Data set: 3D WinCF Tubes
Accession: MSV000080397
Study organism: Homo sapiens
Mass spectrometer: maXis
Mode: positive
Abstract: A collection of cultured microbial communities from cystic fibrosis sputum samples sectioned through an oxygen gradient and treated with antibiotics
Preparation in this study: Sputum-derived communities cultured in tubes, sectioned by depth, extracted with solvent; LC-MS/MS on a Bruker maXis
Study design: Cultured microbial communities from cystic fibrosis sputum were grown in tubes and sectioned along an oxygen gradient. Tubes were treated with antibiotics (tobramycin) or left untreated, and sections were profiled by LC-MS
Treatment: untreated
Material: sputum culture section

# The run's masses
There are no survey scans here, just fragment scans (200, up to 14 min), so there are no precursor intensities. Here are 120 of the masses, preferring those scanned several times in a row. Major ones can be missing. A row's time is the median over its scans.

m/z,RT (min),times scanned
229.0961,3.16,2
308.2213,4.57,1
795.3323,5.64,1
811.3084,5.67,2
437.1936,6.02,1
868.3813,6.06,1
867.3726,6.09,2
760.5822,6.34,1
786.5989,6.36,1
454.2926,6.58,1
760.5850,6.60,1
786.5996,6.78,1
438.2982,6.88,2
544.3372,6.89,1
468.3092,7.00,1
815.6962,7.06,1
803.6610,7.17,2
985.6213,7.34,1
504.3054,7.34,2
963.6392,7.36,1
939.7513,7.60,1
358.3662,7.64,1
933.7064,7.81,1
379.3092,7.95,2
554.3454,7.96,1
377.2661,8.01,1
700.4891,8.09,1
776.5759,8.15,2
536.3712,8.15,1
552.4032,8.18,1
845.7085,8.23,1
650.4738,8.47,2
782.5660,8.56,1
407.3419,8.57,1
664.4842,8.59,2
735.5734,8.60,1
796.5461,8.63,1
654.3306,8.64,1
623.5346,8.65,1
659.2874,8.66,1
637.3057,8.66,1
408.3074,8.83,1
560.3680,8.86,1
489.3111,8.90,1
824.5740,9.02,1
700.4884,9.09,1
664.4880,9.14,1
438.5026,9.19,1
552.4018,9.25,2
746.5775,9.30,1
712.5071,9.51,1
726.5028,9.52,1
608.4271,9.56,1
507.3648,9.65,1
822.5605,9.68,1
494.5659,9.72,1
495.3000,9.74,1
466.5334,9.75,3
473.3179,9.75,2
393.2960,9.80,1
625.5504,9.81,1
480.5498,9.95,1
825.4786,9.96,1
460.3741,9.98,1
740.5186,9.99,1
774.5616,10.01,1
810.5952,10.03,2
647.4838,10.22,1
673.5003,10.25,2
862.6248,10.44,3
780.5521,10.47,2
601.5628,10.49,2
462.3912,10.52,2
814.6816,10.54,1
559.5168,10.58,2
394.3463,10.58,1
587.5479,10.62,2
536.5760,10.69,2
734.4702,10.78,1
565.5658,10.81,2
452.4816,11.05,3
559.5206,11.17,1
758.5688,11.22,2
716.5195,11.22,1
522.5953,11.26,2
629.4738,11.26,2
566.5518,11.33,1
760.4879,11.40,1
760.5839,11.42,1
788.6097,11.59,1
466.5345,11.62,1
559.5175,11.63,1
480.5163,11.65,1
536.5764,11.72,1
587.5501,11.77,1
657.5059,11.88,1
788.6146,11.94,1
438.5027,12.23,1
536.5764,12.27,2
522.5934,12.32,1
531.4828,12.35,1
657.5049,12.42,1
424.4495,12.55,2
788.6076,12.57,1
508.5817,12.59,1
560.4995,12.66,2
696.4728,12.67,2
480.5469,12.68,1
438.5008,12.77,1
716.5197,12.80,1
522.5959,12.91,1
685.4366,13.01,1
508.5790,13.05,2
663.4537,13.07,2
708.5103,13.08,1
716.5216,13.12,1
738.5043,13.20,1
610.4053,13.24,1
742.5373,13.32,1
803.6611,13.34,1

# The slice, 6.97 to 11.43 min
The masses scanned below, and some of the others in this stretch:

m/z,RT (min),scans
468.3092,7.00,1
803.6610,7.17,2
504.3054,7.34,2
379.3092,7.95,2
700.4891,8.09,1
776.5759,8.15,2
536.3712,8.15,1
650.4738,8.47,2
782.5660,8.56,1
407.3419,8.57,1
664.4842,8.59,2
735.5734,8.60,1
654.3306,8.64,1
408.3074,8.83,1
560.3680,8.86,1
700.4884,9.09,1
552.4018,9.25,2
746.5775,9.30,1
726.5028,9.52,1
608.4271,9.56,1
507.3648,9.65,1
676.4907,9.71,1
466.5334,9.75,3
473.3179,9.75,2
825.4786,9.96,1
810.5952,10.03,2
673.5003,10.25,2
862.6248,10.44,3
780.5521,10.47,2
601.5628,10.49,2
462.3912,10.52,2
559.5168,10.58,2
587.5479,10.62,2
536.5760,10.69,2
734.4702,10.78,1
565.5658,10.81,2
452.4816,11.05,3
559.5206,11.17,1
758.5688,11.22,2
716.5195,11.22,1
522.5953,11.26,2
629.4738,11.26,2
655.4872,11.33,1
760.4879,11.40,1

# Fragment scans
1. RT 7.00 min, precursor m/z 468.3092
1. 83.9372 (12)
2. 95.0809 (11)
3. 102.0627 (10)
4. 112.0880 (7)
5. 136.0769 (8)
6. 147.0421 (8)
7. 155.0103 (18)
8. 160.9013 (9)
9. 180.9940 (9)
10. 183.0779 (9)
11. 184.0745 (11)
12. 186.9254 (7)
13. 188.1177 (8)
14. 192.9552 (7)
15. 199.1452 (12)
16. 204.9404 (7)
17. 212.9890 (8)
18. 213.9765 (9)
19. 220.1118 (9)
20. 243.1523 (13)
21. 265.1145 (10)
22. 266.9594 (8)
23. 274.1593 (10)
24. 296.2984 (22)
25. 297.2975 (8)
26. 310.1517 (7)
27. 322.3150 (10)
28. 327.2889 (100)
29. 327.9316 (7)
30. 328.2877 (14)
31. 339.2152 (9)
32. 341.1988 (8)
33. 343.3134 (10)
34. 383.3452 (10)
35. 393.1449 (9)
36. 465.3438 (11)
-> The ion is C22H47NO7P+. Confidence 0.98. Likely class: Glycerophospholipids.
Peak assignments:
155.0103 C3H8O5P+
183.0779 C6H16O4P+
327.2889 C20H39O3+ (C2H8NO4P lost)

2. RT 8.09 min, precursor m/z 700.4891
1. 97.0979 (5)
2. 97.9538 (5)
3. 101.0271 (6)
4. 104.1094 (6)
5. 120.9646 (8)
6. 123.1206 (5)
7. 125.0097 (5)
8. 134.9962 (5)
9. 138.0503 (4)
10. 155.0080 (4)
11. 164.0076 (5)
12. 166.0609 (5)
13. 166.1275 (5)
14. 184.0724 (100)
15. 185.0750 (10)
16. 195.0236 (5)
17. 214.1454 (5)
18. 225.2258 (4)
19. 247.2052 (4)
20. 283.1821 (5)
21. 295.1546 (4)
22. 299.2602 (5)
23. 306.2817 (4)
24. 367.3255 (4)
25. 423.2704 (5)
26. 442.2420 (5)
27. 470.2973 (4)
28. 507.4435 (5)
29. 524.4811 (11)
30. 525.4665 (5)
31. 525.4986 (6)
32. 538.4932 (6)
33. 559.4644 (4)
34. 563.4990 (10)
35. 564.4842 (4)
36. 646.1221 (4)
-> phosphatidylcholine; PC 30:3; C38H70NO8P; [M+H]+.
Peak assignments:
166.0609 C5H13NO3P+
247.2052 C17H27O+
295.1546 C16H23O5+
524.4811 C36H62NO+
525.4665 C36H61O2+
525.4986 C37H65O+ (CH6NO7P lost)
563.4990 C36H67O4+ (C2H4NO4P lost)

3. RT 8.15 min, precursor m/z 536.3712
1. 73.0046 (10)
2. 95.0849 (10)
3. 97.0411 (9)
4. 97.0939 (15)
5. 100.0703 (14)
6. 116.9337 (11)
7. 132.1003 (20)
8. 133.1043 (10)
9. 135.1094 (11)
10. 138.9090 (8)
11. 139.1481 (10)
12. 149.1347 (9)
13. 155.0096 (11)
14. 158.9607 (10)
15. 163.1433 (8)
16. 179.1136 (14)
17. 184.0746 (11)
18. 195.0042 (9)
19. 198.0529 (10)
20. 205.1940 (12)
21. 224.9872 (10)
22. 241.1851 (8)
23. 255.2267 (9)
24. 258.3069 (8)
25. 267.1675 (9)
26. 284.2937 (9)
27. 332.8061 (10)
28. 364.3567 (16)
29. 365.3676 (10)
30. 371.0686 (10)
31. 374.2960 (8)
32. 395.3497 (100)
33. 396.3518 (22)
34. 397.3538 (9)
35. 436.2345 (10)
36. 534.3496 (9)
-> The ion is C27H55NO7P+. Confidence 0.97. Likely class: Glycerophospholipids.
Peak assignments:
95.0849 C7H11+
132.1003 C6H14NO2+
139.1481 C10H19+
155.0096 C3H8O5P+
195.0042 C5H8O6P+
205.1940 C15H25+
284.2937 C18H38NO+
364.3567 C24H46NO+ (C3H9O6P lost)
395.3497 C25H47O3+ (C2H8NO4P lost)

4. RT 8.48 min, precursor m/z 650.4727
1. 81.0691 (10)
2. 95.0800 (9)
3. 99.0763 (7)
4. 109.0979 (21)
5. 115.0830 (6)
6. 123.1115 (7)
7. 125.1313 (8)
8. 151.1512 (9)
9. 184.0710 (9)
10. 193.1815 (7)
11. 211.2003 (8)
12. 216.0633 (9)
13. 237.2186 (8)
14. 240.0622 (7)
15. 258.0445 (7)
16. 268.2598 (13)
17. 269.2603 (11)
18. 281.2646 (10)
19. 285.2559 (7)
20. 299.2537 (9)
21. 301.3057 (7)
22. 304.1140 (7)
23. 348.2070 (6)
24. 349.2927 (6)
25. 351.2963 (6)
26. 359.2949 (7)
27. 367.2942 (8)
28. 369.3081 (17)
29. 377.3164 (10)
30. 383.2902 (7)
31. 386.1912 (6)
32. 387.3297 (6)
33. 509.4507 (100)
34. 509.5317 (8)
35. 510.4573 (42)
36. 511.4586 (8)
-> The ion is C34H69NO8P+. Confidence 0.95. Likely class: Glycerophospholipids.
Peak assignments:
81.0691 C6H9+
125.1313 C9H17+
237.2186 C16H29O+
240.0622 C7H15NO6P+
285.2559 C21H33+
304.1140 C9H23NO8P+
349.2927 C19H41O5+
367.2942 C19H44O4P+
377.3164 C21H46O3P+
383.2902 C19H44O5P+
386.1912 C15H33NO8P+
509.4507 C32H61O4+ (C2H8NO4P lost)

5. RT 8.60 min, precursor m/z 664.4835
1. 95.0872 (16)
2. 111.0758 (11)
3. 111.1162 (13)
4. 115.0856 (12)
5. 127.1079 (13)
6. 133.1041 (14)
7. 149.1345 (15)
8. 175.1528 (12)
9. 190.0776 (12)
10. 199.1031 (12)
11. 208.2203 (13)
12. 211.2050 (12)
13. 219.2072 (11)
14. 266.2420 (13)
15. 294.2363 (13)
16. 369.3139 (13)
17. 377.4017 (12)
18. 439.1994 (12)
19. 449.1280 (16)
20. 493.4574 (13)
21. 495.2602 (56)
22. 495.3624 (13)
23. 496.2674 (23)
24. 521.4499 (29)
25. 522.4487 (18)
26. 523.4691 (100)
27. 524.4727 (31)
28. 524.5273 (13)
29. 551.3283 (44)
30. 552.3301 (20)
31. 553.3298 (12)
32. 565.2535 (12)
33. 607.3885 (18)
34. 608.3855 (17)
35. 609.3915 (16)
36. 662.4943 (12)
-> Low-mass fragments fit 115.0856 C5H11N2O+, 111.1162 C8H15+. No confident formula. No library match.

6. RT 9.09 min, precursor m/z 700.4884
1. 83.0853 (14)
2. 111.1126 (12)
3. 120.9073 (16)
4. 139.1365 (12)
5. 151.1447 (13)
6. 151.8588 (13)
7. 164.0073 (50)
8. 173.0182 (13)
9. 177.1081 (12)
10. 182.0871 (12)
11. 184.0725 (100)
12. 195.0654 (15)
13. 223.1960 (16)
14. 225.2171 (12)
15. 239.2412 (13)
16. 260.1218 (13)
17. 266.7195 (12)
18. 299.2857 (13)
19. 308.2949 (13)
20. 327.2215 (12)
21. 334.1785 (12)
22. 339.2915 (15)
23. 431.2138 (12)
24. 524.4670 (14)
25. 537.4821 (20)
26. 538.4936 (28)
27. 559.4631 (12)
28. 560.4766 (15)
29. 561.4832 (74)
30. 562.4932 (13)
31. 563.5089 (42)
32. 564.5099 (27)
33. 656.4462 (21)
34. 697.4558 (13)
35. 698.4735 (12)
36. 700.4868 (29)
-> Tentative composition C36H72NNaO8P+. Another ion of the same compound would help confirm this. Confidence 0.88.
Peak assignments:
83.0853 C6H11+
164.0073 C2H8NNaO4P+
195.0654 C10H11O4+
308.2949 C20H38NO+
431.2138 C19H37NaO7P+
560.4766 C32H67NO4P+ (C4H5NaO4 lost)
561.4832 C34H66NaO4+ (C2H6NO4P lost)
562.4932 C32H69NO4P+ (C4H3NaO4 lost)
564.5099 C32H71NO4P+ (C4HNaO4 lost)
700.4868 precursor

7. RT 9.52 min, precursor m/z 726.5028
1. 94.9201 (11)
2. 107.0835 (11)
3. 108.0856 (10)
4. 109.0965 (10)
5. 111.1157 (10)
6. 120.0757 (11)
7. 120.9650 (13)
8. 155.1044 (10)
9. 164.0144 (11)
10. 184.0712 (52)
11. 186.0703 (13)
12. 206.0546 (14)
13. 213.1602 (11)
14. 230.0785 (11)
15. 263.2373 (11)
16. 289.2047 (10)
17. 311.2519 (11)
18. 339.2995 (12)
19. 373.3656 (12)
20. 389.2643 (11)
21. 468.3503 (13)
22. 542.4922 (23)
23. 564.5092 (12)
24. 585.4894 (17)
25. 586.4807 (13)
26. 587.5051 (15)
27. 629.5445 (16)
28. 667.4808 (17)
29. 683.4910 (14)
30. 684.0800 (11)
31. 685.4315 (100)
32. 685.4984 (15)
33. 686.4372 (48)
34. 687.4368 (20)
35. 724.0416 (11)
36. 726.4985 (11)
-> Tentative composition C40H73NO8P+. Some main peaks are unassigned, so the spectrum may be mixed.

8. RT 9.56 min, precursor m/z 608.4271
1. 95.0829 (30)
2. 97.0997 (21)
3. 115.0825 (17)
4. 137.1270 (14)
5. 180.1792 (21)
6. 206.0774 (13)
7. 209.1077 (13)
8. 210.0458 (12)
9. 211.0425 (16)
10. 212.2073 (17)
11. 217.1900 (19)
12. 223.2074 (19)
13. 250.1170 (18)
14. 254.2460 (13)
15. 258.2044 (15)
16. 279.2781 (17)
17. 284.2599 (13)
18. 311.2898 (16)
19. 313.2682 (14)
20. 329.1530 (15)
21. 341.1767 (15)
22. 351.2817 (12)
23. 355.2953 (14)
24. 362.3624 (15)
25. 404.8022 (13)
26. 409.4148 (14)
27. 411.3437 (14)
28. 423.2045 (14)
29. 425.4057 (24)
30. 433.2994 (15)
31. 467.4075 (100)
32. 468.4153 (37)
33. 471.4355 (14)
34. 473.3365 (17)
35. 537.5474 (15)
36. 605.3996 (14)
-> Fragments are those of a phosphatidylethanolamine. Mass fits PE 26:0, C31H62NO8P, as [M+H]+. Only the total of carbons and double bonds is known.
Peak assignments:
97.0997 C7H13+
254.2460 C16H32NO+
258.2044 C14H28NO3+
284.2599 C17H34NO2+
411.3437 C25H47O4+ (C6H16NO4P lost)
467.4075 C29H55O4+ (C2H8NO4P lost)
471.4355 C29H59O4+ (C2H4NO4P lost)
473.3365 C26H50O5P+ (C5H13NO3 lost)

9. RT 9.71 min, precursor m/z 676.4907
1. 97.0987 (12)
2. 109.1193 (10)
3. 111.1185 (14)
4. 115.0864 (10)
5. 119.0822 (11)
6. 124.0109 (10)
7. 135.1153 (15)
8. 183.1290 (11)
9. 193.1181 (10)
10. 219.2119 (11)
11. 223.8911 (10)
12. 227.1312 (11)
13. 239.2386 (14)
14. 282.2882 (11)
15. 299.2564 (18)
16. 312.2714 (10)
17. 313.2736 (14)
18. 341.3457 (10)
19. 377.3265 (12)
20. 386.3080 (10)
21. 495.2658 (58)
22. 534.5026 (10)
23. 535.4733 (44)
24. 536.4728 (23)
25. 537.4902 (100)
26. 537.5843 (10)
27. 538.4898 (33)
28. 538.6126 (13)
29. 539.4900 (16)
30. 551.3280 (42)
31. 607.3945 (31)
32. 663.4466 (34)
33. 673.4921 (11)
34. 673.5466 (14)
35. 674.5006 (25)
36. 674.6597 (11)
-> Lipid: PE 31:1 (C36H70NO8P, [M+H]+).
Peak assignments:
135.1153 C10H15+
219.2119 C16H27+
299.2564 C18H35O3+
313.2736 C19H37O3+
377.3265 C21H45O5+
535.4733 C34H63O4+ (C2H8NO4P lost)
537.4902 C34H65O4+ (C2H6NO4P lost)

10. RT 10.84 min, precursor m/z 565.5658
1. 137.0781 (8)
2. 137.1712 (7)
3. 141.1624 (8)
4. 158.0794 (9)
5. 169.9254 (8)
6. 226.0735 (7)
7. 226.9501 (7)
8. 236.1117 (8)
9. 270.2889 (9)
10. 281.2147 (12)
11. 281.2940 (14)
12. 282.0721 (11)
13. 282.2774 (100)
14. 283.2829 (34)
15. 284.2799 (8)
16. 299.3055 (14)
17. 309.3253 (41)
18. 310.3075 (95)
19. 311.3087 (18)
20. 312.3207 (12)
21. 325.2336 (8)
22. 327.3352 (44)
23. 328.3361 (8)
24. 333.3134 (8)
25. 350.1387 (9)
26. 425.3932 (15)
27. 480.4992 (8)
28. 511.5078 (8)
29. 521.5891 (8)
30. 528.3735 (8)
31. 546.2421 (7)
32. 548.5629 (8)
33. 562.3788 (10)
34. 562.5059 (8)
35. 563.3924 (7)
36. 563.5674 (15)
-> Tentatively N-[2-(hexadecanoylamino)ethyl]octadecanamide, CCCCCCCCCCCCCCCCCC(=O)NCCNC(=O)CCCCCCCCCCCCCCC or a related isomer (C36H72N2O2, [M+H]+). Confidence 0.68.
Peak assignments:
141.1624 C10H21+
281.2940 C18H37N2+
282.2774 C18H36NO+
299.3055 C18H39N2O+
309.3253 C20H41N2+
310.3075 C20H40NO+
327.3352 C20H43N2O+

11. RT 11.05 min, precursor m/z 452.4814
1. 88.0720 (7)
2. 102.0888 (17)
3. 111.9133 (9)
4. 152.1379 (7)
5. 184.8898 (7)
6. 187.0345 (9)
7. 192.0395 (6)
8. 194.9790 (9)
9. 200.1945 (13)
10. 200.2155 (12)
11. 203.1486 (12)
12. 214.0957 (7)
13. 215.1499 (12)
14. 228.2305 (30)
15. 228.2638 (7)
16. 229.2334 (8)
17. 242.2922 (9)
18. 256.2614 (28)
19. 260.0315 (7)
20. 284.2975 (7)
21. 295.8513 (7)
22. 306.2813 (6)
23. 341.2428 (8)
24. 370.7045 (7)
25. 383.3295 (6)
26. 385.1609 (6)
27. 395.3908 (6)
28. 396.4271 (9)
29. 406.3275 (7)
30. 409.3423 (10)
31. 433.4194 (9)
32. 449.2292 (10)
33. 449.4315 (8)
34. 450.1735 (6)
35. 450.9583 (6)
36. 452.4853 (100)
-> Tentative composition C30H62NO+.

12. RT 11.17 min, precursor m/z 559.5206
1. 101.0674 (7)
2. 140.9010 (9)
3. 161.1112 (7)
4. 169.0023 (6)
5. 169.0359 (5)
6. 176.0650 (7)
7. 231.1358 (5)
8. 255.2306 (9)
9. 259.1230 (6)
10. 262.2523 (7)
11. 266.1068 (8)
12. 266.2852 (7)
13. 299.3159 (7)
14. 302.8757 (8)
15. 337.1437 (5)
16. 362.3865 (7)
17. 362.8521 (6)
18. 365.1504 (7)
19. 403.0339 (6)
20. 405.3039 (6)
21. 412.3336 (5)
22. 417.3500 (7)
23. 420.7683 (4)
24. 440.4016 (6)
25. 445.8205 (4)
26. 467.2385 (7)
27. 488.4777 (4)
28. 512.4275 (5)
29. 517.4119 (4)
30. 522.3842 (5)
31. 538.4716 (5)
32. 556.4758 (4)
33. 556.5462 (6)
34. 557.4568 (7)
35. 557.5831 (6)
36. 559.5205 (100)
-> Tentative composition C34H68N2NaO2+. Another ion of the same compound would help confirm this.

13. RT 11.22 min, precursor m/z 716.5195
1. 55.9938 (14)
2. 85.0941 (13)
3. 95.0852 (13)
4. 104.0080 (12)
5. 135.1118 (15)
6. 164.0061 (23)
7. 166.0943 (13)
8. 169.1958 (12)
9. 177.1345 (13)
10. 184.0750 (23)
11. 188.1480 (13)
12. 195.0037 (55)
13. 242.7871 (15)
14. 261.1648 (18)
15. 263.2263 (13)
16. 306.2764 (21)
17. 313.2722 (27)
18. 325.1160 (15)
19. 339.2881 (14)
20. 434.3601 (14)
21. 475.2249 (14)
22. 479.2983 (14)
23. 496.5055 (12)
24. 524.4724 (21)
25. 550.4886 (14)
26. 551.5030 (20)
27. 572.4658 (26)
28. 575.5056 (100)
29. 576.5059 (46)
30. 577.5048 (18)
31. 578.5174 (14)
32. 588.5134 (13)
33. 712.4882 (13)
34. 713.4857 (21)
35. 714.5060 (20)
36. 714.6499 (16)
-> Tentative composition C39H75NO8P+. Confidence 0.74. Likely class: Glycerophospholipids.
Peak assignments:
95.0852 C7H11+
169.1958 C12H25+
195.0037 C5H8O6P+
261.1648 C20H21+
306.2764 C20H36NO+
313.2722 C19H37O3+
325.1160 C16H22O5P+
339.2881 C21H39O3+
434.3601 C27H48NO3+
496.5055 C32H66NO2+
551.5030 C35H67O4+ (C4H8NO4P lost)
572.4658 C36H62NO4+
575.5056 C37H67O4+ (C2H8NO4P lost)
576.5059 C33H71NO4P+ (C6H4O4 lost)

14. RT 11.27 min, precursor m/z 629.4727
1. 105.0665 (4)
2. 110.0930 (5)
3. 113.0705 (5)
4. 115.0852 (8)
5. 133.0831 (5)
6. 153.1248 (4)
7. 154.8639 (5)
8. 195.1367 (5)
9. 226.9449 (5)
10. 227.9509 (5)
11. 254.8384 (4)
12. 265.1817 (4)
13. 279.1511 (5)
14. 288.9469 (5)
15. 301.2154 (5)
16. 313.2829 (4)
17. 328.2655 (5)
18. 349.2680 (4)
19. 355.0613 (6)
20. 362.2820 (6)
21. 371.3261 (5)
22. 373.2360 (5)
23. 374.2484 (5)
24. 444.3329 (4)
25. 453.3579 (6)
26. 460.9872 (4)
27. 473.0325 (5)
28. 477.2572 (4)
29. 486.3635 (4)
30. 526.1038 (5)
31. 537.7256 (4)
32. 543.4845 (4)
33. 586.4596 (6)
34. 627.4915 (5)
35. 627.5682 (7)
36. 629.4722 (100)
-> Tentative composition C37H66NaO6+. Another ion of the same compound would help confirm this.

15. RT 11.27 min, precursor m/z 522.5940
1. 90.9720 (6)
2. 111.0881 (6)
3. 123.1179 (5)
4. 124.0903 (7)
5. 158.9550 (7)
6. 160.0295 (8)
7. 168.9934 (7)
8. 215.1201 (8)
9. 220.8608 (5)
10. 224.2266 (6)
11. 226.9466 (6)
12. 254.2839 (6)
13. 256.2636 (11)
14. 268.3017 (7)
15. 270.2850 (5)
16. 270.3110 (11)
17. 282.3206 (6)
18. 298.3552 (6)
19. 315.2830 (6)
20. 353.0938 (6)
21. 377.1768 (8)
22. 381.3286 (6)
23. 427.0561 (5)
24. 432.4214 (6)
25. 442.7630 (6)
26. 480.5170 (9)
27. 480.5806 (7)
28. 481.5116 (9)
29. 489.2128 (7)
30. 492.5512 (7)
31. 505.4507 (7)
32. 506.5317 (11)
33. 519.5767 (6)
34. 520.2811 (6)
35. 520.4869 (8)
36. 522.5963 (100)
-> Tentative composition C36H76N+. A better scan would help confirm this.

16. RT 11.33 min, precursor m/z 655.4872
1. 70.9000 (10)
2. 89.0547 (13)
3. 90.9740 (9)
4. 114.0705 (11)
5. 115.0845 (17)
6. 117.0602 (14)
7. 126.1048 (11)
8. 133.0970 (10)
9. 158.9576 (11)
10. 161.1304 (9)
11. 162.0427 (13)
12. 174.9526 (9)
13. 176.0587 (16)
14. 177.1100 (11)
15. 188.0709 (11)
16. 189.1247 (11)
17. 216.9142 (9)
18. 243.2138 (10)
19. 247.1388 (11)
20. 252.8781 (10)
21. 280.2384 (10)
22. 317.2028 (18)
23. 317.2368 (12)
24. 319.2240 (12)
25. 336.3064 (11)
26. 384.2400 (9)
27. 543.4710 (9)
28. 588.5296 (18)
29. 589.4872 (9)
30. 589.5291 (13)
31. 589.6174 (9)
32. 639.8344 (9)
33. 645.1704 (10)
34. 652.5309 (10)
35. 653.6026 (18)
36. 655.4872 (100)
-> Tentative composition C39H68NaO6+. The call may need more than this one scan. Some main peaks are unassigned, so the spectrum may be mixed.

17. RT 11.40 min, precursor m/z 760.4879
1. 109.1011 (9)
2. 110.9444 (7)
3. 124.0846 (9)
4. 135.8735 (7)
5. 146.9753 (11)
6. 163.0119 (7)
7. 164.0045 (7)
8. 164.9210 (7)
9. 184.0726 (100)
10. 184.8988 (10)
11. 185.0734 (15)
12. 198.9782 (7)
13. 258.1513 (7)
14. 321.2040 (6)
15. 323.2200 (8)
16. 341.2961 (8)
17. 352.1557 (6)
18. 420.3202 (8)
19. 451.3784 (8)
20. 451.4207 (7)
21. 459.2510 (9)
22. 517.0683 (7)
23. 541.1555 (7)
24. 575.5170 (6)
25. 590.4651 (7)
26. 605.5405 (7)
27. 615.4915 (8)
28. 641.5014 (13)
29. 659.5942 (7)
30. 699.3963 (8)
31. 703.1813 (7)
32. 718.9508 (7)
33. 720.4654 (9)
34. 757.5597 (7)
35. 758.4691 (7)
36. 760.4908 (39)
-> Formula only (level 4): ion C43H71NO8P+; adduct uncertain.
Peak assignments:
109.1011 C8H13+
198.9782 C7H4O5P+
321.2040 C19H29O4+
323.2200 C19H31O4+
352.1557 C21H22NO4+
420.3202 C22H47NO4P+
451.3784 C28H51O4+
459.2510 C23H40O7P+
575.5170 C41H67O+ (C2H4NO7P lost)
760.4908 precursor

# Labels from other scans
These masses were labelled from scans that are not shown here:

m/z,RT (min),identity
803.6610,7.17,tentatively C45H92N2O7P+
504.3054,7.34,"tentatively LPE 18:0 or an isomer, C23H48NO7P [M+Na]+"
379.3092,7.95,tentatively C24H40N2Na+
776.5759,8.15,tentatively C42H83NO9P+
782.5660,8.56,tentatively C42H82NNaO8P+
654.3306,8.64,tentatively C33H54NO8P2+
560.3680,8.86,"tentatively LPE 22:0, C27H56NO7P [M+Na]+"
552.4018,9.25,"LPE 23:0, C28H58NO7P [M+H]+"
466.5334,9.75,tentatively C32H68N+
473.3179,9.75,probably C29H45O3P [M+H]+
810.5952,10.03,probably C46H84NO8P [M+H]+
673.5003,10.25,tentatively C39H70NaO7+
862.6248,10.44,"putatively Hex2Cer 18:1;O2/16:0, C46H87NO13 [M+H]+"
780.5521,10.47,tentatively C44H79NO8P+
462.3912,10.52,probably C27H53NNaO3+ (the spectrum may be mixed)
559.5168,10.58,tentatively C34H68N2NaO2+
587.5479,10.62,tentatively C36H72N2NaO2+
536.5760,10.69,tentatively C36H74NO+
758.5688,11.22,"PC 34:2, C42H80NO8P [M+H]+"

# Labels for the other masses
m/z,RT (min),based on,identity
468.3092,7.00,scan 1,C22H47NO7P+
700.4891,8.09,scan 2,"PC 30:3, C38H70NO8P [M+H]+"
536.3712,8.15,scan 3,C27H55NO7P+
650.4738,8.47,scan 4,C34H69NO8P+
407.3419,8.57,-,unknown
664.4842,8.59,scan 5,unknown
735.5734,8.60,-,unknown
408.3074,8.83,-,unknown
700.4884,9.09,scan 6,tentatively C36H72NNaO8P+
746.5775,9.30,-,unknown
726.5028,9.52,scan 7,tentatively C40H73NO8P+ (the spectrum may be mixed)
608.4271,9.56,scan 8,"PE 26:0, C31H62NO8P [M+H]+"
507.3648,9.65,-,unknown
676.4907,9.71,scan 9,"PE 31:1, C36H70NO8P [M+H]+"
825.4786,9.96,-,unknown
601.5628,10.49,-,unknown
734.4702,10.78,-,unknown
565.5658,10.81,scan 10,"tentatively N-[2-(hexadecanoylamino)ethyl]octadecanamide or an isomer, C36H72N2O2 [M+H]+, usually a lab contaminant"
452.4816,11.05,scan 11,tentatively C30H62NO+
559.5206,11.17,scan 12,tentatively C34H68N2NaO2+
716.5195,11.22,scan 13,tentatively C39H75NO8P+
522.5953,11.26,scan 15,tentatively C36H76N+
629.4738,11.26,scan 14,tentatively C37H66NaO6+
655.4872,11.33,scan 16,tentatively C39H68NaO6+ (the spectrum may be mixed)
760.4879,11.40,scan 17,C43H71NO8P+